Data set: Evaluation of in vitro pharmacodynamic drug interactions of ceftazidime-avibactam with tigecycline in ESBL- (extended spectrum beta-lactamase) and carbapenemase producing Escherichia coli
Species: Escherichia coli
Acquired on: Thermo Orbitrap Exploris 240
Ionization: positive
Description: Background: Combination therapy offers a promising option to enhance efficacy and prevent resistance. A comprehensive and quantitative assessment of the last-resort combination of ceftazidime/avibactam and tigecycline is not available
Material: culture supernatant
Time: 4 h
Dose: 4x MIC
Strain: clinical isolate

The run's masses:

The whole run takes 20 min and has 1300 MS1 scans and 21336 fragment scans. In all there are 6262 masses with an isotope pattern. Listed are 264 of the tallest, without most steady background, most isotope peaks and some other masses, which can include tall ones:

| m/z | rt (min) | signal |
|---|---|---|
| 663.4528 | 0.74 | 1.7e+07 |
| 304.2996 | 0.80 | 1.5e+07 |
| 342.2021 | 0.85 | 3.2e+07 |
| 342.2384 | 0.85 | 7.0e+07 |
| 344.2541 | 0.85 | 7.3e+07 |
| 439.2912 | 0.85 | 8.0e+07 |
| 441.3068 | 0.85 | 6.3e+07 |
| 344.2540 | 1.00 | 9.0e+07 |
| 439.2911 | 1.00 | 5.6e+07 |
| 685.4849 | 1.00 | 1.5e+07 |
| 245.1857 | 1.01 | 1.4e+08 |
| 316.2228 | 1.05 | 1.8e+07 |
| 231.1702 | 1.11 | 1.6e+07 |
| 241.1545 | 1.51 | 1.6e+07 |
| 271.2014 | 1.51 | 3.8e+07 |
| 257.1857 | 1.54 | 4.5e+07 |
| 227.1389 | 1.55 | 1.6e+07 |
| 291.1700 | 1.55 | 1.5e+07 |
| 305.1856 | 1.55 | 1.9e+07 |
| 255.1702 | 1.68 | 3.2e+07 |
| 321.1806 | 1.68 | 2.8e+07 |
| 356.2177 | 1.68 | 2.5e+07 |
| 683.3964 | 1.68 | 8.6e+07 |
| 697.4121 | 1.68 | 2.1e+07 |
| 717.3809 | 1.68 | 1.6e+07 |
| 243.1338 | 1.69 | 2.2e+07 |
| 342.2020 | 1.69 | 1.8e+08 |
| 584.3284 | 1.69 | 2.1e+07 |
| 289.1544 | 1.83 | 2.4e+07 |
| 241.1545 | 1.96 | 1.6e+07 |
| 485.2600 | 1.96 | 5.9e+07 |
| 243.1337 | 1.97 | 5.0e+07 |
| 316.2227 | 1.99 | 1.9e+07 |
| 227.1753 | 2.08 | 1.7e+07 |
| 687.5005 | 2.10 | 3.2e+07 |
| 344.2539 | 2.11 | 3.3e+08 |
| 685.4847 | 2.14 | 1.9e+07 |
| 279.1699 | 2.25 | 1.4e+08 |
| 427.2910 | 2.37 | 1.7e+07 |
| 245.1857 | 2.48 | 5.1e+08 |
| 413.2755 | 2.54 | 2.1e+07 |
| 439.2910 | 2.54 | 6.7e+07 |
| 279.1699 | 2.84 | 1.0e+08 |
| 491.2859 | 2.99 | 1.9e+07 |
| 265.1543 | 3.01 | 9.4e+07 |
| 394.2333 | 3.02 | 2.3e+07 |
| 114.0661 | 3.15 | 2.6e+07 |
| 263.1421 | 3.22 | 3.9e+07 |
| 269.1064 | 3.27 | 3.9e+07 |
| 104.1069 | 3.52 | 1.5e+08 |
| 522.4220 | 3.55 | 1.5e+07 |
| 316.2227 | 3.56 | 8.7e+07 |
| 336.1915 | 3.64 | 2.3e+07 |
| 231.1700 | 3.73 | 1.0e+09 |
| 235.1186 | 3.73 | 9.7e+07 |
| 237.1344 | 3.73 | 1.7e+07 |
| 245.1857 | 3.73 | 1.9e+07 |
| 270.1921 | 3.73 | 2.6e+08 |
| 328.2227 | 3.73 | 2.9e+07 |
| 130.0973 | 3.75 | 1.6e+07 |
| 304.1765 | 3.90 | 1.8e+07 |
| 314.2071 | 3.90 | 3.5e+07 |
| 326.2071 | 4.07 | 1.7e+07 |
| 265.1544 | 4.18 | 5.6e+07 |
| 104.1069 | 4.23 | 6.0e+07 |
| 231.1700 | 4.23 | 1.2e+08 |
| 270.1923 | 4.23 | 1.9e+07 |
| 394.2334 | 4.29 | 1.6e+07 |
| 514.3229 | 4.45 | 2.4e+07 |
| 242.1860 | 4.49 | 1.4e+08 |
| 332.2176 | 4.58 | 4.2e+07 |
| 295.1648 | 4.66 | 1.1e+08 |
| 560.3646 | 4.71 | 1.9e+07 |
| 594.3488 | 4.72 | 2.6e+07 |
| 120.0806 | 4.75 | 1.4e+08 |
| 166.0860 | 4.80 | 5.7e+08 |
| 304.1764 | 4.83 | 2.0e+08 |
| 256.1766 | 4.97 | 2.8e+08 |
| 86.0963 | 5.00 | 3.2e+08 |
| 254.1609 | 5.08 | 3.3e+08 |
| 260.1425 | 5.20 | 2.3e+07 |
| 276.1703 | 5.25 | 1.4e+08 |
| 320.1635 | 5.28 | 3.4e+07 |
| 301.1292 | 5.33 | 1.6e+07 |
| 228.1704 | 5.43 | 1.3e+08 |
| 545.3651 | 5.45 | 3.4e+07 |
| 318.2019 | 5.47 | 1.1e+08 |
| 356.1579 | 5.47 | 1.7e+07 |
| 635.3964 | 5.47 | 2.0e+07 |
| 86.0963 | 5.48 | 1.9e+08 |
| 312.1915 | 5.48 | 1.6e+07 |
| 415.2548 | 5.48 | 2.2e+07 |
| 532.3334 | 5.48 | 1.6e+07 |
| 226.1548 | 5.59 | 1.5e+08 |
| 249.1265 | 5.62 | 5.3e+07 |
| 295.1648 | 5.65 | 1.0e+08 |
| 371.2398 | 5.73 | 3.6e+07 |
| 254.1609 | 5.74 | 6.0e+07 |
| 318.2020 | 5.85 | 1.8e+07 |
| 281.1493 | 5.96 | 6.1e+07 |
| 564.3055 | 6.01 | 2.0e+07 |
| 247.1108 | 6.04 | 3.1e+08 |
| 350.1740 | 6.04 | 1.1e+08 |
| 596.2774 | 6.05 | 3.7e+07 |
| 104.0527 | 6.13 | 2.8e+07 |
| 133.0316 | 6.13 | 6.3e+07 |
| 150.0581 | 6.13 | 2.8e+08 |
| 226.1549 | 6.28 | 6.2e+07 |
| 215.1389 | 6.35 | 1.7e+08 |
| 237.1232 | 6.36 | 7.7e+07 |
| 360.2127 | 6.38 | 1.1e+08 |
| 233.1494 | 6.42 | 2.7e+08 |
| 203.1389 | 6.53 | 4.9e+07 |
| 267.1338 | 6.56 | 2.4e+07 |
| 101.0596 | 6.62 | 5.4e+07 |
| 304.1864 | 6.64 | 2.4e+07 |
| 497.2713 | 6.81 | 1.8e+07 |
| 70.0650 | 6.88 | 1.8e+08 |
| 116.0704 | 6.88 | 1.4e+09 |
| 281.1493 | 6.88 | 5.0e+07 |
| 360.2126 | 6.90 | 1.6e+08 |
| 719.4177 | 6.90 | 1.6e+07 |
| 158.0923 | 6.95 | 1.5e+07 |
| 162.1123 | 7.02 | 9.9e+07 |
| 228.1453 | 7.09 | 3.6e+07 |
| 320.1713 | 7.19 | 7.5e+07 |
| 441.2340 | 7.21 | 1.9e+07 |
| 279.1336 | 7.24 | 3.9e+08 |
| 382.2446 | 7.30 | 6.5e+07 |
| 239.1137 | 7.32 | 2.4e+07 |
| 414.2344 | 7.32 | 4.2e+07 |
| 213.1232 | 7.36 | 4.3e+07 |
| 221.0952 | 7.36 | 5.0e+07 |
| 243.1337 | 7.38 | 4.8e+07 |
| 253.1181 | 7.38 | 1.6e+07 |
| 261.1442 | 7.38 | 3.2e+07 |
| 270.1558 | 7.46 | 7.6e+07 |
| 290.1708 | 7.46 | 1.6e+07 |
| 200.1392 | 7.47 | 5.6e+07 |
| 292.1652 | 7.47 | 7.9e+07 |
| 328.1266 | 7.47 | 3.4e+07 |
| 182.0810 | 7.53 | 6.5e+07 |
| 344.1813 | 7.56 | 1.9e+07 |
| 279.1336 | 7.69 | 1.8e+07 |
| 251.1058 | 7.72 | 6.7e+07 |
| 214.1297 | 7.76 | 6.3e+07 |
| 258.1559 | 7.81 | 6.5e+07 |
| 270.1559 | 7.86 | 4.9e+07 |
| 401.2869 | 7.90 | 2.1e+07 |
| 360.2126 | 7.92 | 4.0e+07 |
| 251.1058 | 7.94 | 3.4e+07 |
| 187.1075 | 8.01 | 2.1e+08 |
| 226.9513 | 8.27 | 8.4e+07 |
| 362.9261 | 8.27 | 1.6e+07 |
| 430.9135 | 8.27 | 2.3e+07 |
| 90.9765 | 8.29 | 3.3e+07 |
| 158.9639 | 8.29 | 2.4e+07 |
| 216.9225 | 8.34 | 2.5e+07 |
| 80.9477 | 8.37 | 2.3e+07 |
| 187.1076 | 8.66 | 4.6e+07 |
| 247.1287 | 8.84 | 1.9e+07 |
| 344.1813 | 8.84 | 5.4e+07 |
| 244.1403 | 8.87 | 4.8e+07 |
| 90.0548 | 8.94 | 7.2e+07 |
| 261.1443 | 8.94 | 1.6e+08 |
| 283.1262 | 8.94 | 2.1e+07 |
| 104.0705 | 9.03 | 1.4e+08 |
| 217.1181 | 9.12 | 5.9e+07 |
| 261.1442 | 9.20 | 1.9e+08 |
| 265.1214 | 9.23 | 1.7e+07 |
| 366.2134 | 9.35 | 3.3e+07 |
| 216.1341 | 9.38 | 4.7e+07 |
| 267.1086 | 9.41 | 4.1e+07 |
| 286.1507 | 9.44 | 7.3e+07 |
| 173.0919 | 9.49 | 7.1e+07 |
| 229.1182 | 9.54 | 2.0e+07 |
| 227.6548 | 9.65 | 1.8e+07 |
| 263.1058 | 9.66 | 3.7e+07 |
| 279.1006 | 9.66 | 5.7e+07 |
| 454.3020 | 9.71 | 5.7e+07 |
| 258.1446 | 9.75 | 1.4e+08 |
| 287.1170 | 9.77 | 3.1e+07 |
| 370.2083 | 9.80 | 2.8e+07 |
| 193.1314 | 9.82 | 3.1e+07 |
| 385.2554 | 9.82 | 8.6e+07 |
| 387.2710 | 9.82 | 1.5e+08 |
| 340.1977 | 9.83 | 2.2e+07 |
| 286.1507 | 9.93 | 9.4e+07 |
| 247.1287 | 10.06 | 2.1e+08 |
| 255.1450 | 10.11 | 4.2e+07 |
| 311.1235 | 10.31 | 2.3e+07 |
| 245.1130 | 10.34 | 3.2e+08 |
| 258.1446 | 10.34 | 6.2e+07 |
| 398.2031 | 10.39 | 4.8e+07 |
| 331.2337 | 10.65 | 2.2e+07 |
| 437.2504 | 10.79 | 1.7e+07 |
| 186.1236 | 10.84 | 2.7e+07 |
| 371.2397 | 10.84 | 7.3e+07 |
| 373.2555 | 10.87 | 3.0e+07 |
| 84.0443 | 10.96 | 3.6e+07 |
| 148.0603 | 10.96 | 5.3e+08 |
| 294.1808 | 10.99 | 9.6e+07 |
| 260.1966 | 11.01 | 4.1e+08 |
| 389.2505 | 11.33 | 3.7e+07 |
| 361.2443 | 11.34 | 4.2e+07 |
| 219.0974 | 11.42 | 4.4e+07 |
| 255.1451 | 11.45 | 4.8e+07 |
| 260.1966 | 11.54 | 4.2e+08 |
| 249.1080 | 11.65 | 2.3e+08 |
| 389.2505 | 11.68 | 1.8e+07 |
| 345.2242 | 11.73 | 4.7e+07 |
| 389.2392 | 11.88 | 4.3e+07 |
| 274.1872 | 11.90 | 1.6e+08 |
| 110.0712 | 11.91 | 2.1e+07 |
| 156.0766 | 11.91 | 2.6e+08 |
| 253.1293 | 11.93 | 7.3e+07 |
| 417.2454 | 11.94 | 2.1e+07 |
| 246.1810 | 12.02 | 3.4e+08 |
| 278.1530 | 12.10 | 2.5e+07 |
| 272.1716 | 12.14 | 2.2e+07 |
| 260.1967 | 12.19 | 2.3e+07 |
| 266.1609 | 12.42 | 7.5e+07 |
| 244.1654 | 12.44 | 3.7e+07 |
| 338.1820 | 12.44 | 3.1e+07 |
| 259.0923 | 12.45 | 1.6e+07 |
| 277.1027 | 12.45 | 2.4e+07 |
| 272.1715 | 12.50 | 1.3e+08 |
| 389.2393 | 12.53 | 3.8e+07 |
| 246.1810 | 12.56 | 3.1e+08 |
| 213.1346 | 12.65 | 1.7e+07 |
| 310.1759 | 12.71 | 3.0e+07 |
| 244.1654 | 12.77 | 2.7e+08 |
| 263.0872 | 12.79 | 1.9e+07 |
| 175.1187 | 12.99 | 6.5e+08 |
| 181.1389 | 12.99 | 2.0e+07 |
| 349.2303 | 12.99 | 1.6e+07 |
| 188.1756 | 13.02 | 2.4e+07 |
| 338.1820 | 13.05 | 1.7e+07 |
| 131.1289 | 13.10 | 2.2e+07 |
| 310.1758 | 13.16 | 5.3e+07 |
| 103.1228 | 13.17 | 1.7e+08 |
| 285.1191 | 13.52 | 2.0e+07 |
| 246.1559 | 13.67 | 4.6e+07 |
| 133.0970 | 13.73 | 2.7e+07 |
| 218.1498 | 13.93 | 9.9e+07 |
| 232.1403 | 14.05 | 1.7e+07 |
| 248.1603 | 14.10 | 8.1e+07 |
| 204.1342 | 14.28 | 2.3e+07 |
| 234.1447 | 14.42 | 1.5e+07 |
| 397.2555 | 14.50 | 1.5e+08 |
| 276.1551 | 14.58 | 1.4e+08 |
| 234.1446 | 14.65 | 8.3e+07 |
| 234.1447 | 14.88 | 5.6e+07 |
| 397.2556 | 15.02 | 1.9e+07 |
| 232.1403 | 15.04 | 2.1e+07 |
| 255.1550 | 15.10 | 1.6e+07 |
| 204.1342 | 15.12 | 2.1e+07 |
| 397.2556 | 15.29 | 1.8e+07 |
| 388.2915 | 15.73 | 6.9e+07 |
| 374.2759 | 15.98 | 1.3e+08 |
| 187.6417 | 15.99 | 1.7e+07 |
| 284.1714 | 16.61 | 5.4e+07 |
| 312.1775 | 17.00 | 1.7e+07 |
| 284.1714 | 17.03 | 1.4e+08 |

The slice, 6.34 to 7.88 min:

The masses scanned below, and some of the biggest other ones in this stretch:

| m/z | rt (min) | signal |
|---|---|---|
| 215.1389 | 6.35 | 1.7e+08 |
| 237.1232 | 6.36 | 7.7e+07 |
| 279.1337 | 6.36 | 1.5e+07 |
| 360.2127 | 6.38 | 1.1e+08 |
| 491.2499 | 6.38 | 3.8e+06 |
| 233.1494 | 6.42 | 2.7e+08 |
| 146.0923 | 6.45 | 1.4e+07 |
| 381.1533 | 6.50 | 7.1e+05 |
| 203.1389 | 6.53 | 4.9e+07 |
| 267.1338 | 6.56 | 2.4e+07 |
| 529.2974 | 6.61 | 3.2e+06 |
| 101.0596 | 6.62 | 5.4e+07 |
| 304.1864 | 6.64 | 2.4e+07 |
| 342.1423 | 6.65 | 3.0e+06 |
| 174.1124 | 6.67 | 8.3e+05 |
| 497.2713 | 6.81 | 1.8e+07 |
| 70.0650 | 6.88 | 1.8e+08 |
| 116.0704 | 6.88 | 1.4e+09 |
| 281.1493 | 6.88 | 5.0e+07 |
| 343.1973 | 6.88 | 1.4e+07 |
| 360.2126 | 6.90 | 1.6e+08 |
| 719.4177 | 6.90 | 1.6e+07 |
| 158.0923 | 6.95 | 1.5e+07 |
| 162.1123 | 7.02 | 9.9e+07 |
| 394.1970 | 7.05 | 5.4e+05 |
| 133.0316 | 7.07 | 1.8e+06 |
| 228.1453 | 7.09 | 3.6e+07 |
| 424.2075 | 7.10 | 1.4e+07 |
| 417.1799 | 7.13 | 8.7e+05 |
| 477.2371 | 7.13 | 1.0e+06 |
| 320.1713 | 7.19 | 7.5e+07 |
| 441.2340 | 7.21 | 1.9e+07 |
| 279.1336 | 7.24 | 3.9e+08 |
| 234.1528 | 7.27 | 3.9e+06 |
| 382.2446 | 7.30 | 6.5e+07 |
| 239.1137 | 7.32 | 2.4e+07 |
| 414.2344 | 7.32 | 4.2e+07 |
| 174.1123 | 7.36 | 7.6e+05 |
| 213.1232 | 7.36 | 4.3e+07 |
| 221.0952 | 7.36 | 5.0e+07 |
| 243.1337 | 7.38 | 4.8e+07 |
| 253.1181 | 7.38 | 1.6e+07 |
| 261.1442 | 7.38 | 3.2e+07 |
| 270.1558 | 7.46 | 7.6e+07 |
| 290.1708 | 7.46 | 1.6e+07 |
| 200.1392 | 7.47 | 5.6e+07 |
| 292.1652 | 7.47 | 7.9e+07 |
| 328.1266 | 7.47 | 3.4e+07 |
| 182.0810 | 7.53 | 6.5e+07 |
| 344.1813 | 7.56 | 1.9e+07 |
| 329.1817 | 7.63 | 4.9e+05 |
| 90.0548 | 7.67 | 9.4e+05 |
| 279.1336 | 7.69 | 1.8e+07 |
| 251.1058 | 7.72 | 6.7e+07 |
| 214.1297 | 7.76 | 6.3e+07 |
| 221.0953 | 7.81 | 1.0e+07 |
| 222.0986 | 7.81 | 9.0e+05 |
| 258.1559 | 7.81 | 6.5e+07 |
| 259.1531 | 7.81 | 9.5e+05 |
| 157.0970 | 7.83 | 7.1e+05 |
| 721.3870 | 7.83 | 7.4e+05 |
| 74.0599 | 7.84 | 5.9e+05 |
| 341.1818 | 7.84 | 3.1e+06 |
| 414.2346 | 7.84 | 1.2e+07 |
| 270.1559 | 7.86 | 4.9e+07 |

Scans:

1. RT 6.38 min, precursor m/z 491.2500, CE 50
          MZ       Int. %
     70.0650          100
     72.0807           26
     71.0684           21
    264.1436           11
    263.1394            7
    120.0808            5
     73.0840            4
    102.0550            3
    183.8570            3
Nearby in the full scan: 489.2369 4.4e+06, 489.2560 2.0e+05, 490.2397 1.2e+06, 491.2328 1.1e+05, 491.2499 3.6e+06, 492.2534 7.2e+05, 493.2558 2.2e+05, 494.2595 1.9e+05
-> Ion formula C24H35N4O7+; adduct and structure open. Class: Carboxylic acids and derivatives.

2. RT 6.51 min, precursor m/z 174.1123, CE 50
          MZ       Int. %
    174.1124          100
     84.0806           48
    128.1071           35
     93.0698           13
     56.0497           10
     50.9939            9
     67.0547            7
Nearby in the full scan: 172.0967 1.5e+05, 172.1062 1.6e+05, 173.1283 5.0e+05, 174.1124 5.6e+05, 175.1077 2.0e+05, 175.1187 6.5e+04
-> Ion C8H16NO3+, likely [M+H]+ of C8H15NO3; structure open.
Structure candidates for C8H15NO3 [M+H]+, most likely first: 2-amino-8-oxooctanoic acid, NC(CCCCCC=O)C(=O)O, p=0.07 | O=C(O)C(O)CC1CCCCN1 (in silico), p=0.05 | not listed, p=0.88

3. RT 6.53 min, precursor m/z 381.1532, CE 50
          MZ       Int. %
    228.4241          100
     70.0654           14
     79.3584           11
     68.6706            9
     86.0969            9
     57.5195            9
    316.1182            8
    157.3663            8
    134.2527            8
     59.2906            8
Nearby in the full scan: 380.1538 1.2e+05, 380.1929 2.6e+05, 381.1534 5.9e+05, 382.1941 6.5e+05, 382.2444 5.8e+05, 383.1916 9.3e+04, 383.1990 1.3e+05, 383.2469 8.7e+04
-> Ion formula C15H26KN4O5+; adduct and structure open. This ion alone may not settle the call. Much of the strong signal is not assigned to this ion.

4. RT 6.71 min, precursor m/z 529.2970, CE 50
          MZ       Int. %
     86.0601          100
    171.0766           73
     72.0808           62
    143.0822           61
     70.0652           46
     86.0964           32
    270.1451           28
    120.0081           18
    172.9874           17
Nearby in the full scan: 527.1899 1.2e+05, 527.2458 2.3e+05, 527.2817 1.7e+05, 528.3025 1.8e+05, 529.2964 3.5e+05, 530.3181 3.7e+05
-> Tentative composition C23H41N6O8+. A better scan would help confirm this.

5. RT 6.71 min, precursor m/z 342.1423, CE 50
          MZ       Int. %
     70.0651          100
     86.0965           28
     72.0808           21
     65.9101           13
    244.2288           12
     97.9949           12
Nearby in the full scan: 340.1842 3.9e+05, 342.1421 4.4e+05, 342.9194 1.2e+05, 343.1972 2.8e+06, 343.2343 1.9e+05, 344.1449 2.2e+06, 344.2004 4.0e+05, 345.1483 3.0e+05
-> [M+K]+ of C13H25N3O5; a weak lead is Thr-Ile-Ala, CCC(C)C(NC(=O)C(N)C(C)O)C(=O)NC(C)C(=O)O or something close to it. This ion alone may not settle the call.

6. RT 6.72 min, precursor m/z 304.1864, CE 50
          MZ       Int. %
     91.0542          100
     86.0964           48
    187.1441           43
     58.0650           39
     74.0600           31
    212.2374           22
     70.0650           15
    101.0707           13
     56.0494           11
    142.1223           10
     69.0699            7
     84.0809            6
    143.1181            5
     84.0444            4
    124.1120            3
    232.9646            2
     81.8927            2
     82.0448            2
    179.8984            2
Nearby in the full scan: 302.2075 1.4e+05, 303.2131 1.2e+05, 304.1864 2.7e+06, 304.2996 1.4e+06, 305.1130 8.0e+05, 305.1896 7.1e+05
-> Appears at about the same time as scan 5, and together they fit one molecule, C13H25N3O5, as [M+K]+ there and [M+H]+ here. [M+H]+ of C13H25N3O5; a weak lead is Thr-Ile-Ala, CCC(C)C(NC(=O)C(N)C(C)O)C(=O)NC(C)C(=O)O or something close to it.

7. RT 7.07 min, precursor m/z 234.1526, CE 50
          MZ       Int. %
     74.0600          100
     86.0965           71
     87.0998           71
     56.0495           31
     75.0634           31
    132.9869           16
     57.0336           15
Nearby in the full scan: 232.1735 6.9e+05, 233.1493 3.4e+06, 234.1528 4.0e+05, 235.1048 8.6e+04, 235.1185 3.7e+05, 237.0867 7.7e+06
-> Ion C10H21N2O4+, likely [M+H]+ of C10H20N2O4; structure open. Class: Carboxylic acids and derivatives. What was isolated is the M+1 isotope of that ion.

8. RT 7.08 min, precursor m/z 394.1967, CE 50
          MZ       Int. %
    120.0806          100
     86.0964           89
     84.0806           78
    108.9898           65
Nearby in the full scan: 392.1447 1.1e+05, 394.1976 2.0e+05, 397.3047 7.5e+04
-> Ion C19H28N3O6+, likely [M+H]+ of C19H27N3O6; structure open.
Structure candidates for C19H27N3O6 [M+H]+, most likely first: Leu-Phe-Asp, CC(C)CC(N)C(=O)NC(Cc1ccccc1)C(=O)NC(CC(=O)O)C(=O)O, p=0.28 | Asp-Leu-Phe, CC(C)CC(NC(=O)C(N)CC(=O)O)C(=O)NC(Cc1ccccc1)C(=O)O, p=0.09 | Phe-Leu-Asp, CC(C)CC(NC(=O)C(N)Cc1ccccc1)C(=O)NC(CC(=O)O)C(=O)O, p=0.07 | Phe-Asp-Leu, CC(C)CC(NC(=O)C(CC(=O)O)NC(=O)C(N)Cc1ccccc1)C(=O)O, p=0.06 | Leu-Asp-Phe, CC(C)CC(N)C(=O)NC(CC(=O)O)C(=O)NC(Cc1ccccc1)C(=O)O, p=0.06 | not listed, p=0.44

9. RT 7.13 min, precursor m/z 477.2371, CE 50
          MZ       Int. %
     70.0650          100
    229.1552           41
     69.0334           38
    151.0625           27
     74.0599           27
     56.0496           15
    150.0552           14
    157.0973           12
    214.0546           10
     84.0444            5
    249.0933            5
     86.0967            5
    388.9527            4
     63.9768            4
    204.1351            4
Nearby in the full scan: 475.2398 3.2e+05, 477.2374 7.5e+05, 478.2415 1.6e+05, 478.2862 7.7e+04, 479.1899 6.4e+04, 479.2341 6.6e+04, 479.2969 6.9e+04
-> Ion C20H37N4O7S+, likely [M+H]+ of C20H36N4O7S; structure open. Class: Polypeptides.

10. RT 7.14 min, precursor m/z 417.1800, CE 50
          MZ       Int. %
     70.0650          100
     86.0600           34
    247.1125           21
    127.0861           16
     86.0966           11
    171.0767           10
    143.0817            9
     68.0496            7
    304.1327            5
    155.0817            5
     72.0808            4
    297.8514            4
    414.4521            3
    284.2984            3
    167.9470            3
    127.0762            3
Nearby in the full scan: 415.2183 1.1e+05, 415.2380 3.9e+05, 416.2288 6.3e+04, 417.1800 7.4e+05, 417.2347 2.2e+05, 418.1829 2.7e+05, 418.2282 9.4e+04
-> Ion C17H29N4O6S+, likely [M+H]+ of C17H28N4O6S; structure open.
Structure candidates for C17H28N4O6S [M+H]+, most likely first: CSCCC(NC(=O)C1CCCN1C(=O)CNC(=O)C1CC(O)CN1)C(=O)O (in silico), p=0.11 | CSCCC(NC(=O)C1CCCN1C(=O)C1CC(O)CN1C(=O)CN)C(=O)O (in silico), p=0.04 | not listed, p=0.85

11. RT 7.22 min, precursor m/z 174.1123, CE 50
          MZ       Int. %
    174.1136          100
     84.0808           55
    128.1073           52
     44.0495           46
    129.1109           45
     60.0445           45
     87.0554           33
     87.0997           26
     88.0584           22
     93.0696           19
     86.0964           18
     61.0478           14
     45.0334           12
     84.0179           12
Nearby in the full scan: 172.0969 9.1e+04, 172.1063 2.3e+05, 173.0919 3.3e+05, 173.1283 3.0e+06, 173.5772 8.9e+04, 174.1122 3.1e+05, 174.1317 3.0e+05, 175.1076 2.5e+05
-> Ion C8H16NO3+, likely [M+H]+ of C8H15NO3; structure open.
Structure candidates for C8H15NO3 [M+H]+, most likely first: N-acetyl-l-leucine, CC(=O)NC(CC(C)C)C(=O)O, p=0.11 | N-acetyl-d-norleucine, CCCCC(NC(C)=O)C(=O)O, p=0.04 | not listed, p=0.85

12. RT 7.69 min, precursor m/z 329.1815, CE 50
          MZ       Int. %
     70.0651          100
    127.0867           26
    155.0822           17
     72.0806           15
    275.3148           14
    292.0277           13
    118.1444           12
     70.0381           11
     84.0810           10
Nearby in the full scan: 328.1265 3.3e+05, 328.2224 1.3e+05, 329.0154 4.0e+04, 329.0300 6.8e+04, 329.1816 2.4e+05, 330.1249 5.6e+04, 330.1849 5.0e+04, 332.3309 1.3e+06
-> Ion C14H25N4O5+, likely [M+H]+ of C14H24N4O5; structure open. Class: Polypeptides.

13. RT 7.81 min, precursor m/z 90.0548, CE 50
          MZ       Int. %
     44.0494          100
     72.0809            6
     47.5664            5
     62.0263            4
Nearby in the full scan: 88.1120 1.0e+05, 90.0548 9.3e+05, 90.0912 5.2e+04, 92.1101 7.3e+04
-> Ion C3H8NO2+, likely [M+H]+ of C3H7NO2; structure open.

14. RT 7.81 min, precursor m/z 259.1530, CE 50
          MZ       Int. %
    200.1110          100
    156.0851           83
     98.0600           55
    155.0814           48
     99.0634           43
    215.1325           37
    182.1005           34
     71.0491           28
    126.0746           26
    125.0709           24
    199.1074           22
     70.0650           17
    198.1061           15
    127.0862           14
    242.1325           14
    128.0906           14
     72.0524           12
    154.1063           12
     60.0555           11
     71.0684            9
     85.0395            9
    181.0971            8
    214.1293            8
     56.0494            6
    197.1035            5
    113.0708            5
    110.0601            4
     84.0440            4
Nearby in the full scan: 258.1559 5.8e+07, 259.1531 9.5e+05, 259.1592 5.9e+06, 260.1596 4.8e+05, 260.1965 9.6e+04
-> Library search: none. No confident formula. Fragments with one fitting formula: 127.0862 C6H11N2O+, 125.0709 C6H9N2O+, 98.0600 C5H8NO+, 71.0491 C4H7O+, 70.0650 C4H8N+. Possible markers: 70.0650 (proline immonium). The spectrum may be mixed.

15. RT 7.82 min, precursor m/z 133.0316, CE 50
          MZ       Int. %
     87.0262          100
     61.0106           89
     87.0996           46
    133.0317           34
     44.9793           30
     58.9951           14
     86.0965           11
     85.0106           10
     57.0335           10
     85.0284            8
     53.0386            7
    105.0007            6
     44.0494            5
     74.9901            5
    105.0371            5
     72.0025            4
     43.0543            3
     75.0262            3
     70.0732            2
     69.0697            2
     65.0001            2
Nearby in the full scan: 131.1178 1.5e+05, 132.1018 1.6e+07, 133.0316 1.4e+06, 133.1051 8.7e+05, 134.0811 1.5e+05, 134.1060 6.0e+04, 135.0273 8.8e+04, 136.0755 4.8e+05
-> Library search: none. No confident formula. Precursor loses CH2O2 to 87.0262. Fragments with one fitting formula: 85.0284 C4H5O2+, 57.0335 C3H5O+, 53.0386 C4H5+.

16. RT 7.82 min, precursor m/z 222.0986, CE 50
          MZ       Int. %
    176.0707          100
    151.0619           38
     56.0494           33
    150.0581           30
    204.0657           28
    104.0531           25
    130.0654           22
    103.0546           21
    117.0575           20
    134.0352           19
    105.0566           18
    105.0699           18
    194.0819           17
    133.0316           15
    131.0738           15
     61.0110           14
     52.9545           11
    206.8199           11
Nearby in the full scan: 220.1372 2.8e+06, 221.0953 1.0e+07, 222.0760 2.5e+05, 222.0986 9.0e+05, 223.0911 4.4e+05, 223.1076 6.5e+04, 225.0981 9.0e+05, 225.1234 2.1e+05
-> Ion formula C8H17N2O3S+; adduct and structure open. What was isolated is the M+1 isotope of that ion.

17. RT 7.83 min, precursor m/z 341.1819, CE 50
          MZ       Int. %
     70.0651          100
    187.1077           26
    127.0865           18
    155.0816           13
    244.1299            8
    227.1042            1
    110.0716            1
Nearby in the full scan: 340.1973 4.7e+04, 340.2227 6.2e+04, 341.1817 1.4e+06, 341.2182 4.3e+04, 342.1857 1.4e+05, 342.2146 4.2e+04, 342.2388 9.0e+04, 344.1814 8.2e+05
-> [M+H]+ of C15H24N4O5; probably CC(NC(=O)C1CCCN1C(=O)CNC(=O)C1CCCN1)C(=O)O or a near isomer. Class: Polypeptides.

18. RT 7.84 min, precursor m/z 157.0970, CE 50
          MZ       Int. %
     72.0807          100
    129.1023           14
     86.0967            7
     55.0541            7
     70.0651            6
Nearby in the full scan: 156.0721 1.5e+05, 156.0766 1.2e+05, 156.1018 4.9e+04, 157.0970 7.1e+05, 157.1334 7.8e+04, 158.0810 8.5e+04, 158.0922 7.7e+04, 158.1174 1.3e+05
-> Ion C7H13N2O2+, likely [M+H]+ of C7H12N2O2; structure open.

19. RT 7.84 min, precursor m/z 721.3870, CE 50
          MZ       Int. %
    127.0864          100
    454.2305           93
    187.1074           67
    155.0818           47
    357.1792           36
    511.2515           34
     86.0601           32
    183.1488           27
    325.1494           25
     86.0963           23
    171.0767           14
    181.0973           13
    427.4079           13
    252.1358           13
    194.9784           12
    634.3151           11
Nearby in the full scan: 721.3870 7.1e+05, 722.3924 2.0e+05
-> Ion C33H53N8O10+, likely [M+H]+ of C33H52N8O10; structure open. A better scan would help confirm this.

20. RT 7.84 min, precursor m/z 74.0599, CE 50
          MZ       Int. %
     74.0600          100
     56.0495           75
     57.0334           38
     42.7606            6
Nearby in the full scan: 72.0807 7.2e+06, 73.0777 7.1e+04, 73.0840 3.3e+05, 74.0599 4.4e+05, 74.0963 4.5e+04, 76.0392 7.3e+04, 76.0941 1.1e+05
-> Ion C3H8NO+, likely [M+H]+ of C3H7NO; structure open.
Structure candidates for C3H7NO [M+H]+, most likely first: Aminoacetone, CC(=O)CN, p=0.39 | Propanamide, CCC(N)=O, p=0.09 | 2-aminoprop-2-en-1-ol, C=C(N)CO, p=0.03 | not listed, p=0.49

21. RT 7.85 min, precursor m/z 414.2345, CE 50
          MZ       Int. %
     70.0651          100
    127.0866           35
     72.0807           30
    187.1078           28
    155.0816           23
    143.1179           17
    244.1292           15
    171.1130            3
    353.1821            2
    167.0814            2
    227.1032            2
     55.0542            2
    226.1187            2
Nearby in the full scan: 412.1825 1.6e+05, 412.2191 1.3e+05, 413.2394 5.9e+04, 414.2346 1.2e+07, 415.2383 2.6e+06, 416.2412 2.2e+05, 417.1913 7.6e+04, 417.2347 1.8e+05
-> [M+H]+ of C18H31N5O6; a weak lead is CC(N)C(=O)NC(C(=O)NCC(=O)N1CCCC1C(=O)NC(C)C(=O)O)C(C)C or something close to it. Class: Polypeptides.
Structure candidates for C18H31N5O6 [M+H]+, most likely first: CC(N)C(=O)NC(C(=O)NCC(=O)N1CCCC1C(=O)NC(C)C(=O)O)C(C)C, p=0.39 | CC(NC(=O)C1CCCN1C(=O)CNC(=O)C(C)NC(=O)C(N)C(C)C)C(=O)O (in silico), p=0.03 | not listed, p=0.58

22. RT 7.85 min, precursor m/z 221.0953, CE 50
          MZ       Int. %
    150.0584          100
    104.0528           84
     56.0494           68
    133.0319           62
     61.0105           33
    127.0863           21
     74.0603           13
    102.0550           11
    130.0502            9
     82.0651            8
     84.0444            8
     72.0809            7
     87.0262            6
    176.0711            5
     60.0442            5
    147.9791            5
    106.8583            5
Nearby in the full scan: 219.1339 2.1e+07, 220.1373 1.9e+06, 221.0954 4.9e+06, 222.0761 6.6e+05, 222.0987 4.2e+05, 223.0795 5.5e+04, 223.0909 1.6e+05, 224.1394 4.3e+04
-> [M+H]+ of C8H16N2O3S; probably Alanyl-methionine, CSCCC(NC(=O)C(C)N)C(=O)O or a near isomer. Class: Carboxylic acids and derivatives.

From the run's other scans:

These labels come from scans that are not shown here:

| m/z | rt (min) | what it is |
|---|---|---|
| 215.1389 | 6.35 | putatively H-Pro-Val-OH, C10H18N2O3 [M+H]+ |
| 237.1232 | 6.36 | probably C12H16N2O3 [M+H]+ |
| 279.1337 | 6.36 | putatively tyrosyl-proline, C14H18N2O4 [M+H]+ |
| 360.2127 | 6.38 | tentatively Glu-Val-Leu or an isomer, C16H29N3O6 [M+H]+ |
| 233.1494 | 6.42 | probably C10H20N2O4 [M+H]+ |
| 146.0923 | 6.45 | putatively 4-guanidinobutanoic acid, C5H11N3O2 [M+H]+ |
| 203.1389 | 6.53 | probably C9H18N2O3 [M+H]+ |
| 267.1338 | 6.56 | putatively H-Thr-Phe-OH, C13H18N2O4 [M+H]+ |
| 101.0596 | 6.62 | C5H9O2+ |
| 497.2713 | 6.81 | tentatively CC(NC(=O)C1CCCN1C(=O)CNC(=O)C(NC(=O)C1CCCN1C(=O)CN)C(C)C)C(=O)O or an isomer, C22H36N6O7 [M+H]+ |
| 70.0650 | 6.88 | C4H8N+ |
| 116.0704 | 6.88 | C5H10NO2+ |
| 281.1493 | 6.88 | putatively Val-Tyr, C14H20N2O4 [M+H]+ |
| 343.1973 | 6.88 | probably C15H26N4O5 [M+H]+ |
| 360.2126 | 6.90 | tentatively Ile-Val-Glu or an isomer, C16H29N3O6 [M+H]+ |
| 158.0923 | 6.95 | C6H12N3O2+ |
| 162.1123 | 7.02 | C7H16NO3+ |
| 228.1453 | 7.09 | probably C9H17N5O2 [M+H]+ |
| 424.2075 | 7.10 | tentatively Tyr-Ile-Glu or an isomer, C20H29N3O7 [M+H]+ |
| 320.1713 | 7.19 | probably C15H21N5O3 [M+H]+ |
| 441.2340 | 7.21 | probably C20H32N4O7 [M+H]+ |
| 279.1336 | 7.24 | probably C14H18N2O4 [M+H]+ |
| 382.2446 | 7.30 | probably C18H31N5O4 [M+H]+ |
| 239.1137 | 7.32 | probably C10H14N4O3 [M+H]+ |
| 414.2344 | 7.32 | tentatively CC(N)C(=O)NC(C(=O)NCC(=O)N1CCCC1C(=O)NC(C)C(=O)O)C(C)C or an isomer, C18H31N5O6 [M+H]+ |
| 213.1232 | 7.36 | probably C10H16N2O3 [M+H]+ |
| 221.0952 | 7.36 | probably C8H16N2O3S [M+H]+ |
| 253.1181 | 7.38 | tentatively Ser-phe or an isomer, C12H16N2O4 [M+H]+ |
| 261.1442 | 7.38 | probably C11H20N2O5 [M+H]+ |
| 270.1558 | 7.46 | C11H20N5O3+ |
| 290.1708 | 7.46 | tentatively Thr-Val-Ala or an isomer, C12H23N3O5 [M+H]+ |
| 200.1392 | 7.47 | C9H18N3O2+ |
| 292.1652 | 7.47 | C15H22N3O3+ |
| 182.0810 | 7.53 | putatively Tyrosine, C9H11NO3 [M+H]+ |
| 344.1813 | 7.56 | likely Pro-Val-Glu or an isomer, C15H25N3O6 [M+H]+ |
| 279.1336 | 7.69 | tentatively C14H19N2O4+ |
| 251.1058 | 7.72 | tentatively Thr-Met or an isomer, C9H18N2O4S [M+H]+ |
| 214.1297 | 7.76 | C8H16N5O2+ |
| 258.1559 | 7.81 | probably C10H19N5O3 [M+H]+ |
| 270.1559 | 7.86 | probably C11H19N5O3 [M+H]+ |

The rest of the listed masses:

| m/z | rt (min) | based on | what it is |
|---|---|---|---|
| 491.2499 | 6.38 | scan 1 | C24H35N4O7+ |
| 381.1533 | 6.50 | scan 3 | probably C15H26KN4O5+ (the spectrum may be mixed) |
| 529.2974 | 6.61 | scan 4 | tentatively C23H41N6O8+ |
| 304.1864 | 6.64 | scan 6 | tentatively Thr-Ile-Ala or an isomer, C13H25N3O5 [M+H]+ |
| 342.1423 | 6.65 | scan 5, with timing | probably [M+K]+ of the molecule that gives 304.1864 (tentatively Thr-Ile-Ala or an isomer) |
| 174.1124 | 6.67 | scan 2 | probably C8H15NO3 [M+H]+ |
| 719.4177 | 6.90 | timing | probably [2M+H]+ of the molecule that gives 360.2126 (tentatively Ile-Val-Glu or an isomer) |
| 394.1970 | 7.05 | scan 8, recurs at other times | probably C19H27N3O6 [M+H]+ (perhaps background, or a peak's tail) |
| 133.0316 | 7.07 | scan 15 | not assigned |
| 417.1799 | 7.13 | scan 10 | probably C17H28N4O6S [M+H]+ |
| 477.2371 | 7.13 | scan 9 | probably C20H36N4O7S [M+H]+ |
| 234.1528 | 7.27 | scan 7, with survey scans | probably an isotope peak of 233.1494 |
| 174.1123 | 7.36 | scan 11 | probably C8H15NO3 [M+H]+ |
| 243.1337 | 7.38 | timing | probably [M+H-H2O]+ of the molecule that gives 261.1442 (C11H20N2O5) |
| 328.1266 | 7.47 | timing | probably [M+K]+ of the molecule that gives 290.1708 (tentatively Thr-Val-Ala or an isomer) |
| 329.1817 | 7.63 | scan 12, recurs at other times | probably C14H24N4O5 [M+H]+ (perhaps background, or a peak's tail) |
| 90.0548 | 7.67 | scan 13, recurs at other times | probably C3H7NO2 [M+H]+ (perhaps background, or a peak's tail) |
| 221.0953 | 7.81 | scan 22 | likely Alanyl-methionine or an isomer, C8H16N2O3S [M+H]+ |
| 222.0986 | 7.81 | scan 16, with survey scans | probably an isotope peak of 221.0953 |
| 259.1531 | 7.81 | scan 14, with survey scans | probably an isotope peak of 258.1559 |
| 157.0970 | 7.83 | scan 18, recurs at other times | probably C7H12N2O2 [M+H]+ (perhaps background, or a peak's tail) |
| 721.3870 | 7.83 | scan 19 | probably C33H52N8O10 [M+H]+ |
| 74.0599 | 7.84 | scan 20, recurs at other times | probably C3H7NO [M+H]+ (perhaps background, or a peak's tail) |
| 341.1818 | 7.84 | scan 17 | likely CC(NC(=O)C1CCCN1C(=O)CNC(=O)C1CCCN1)C(=O)O or an isomer, C15H24N4O5 [M+H]+ |
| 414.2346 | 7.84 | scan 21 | tentatively CC(N)C(=O)NC(C(=O)NCC(=O)N1CCCC1C(=O)NC(C)C(=O)O)C(C)C or an isomer, C18H31N5O6 [M+H]+ |

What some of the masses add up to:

- At 6.64 min, 2 masses probably come from one molecule, tentatively Thr-Ile-Ala or an isomer (C13H25N3O5): 304.1864 [M+H]+ and 342.1423 [M+K]+.
- At 6.90 min, 2 masses probably come from one molecule, tentatively Ile-Val-Glu or an isomer (C16H29N3O6): 360.2126 [M+H]+ and 719.4177 [2M+H]+.
- At 7.38 min, 2 masses probably come from one molecule, C11H20N2O5: 261.1442 [M+H]+ and 243.1337 [M+H-H2O]+.
- At 7.46 min, 2 masses probably come from one molecule, tentatively Thr-Val-Ala or an isomer (C12H23N3O5): 290.1708 [M+H]+ and 328.1266 [M+K]+.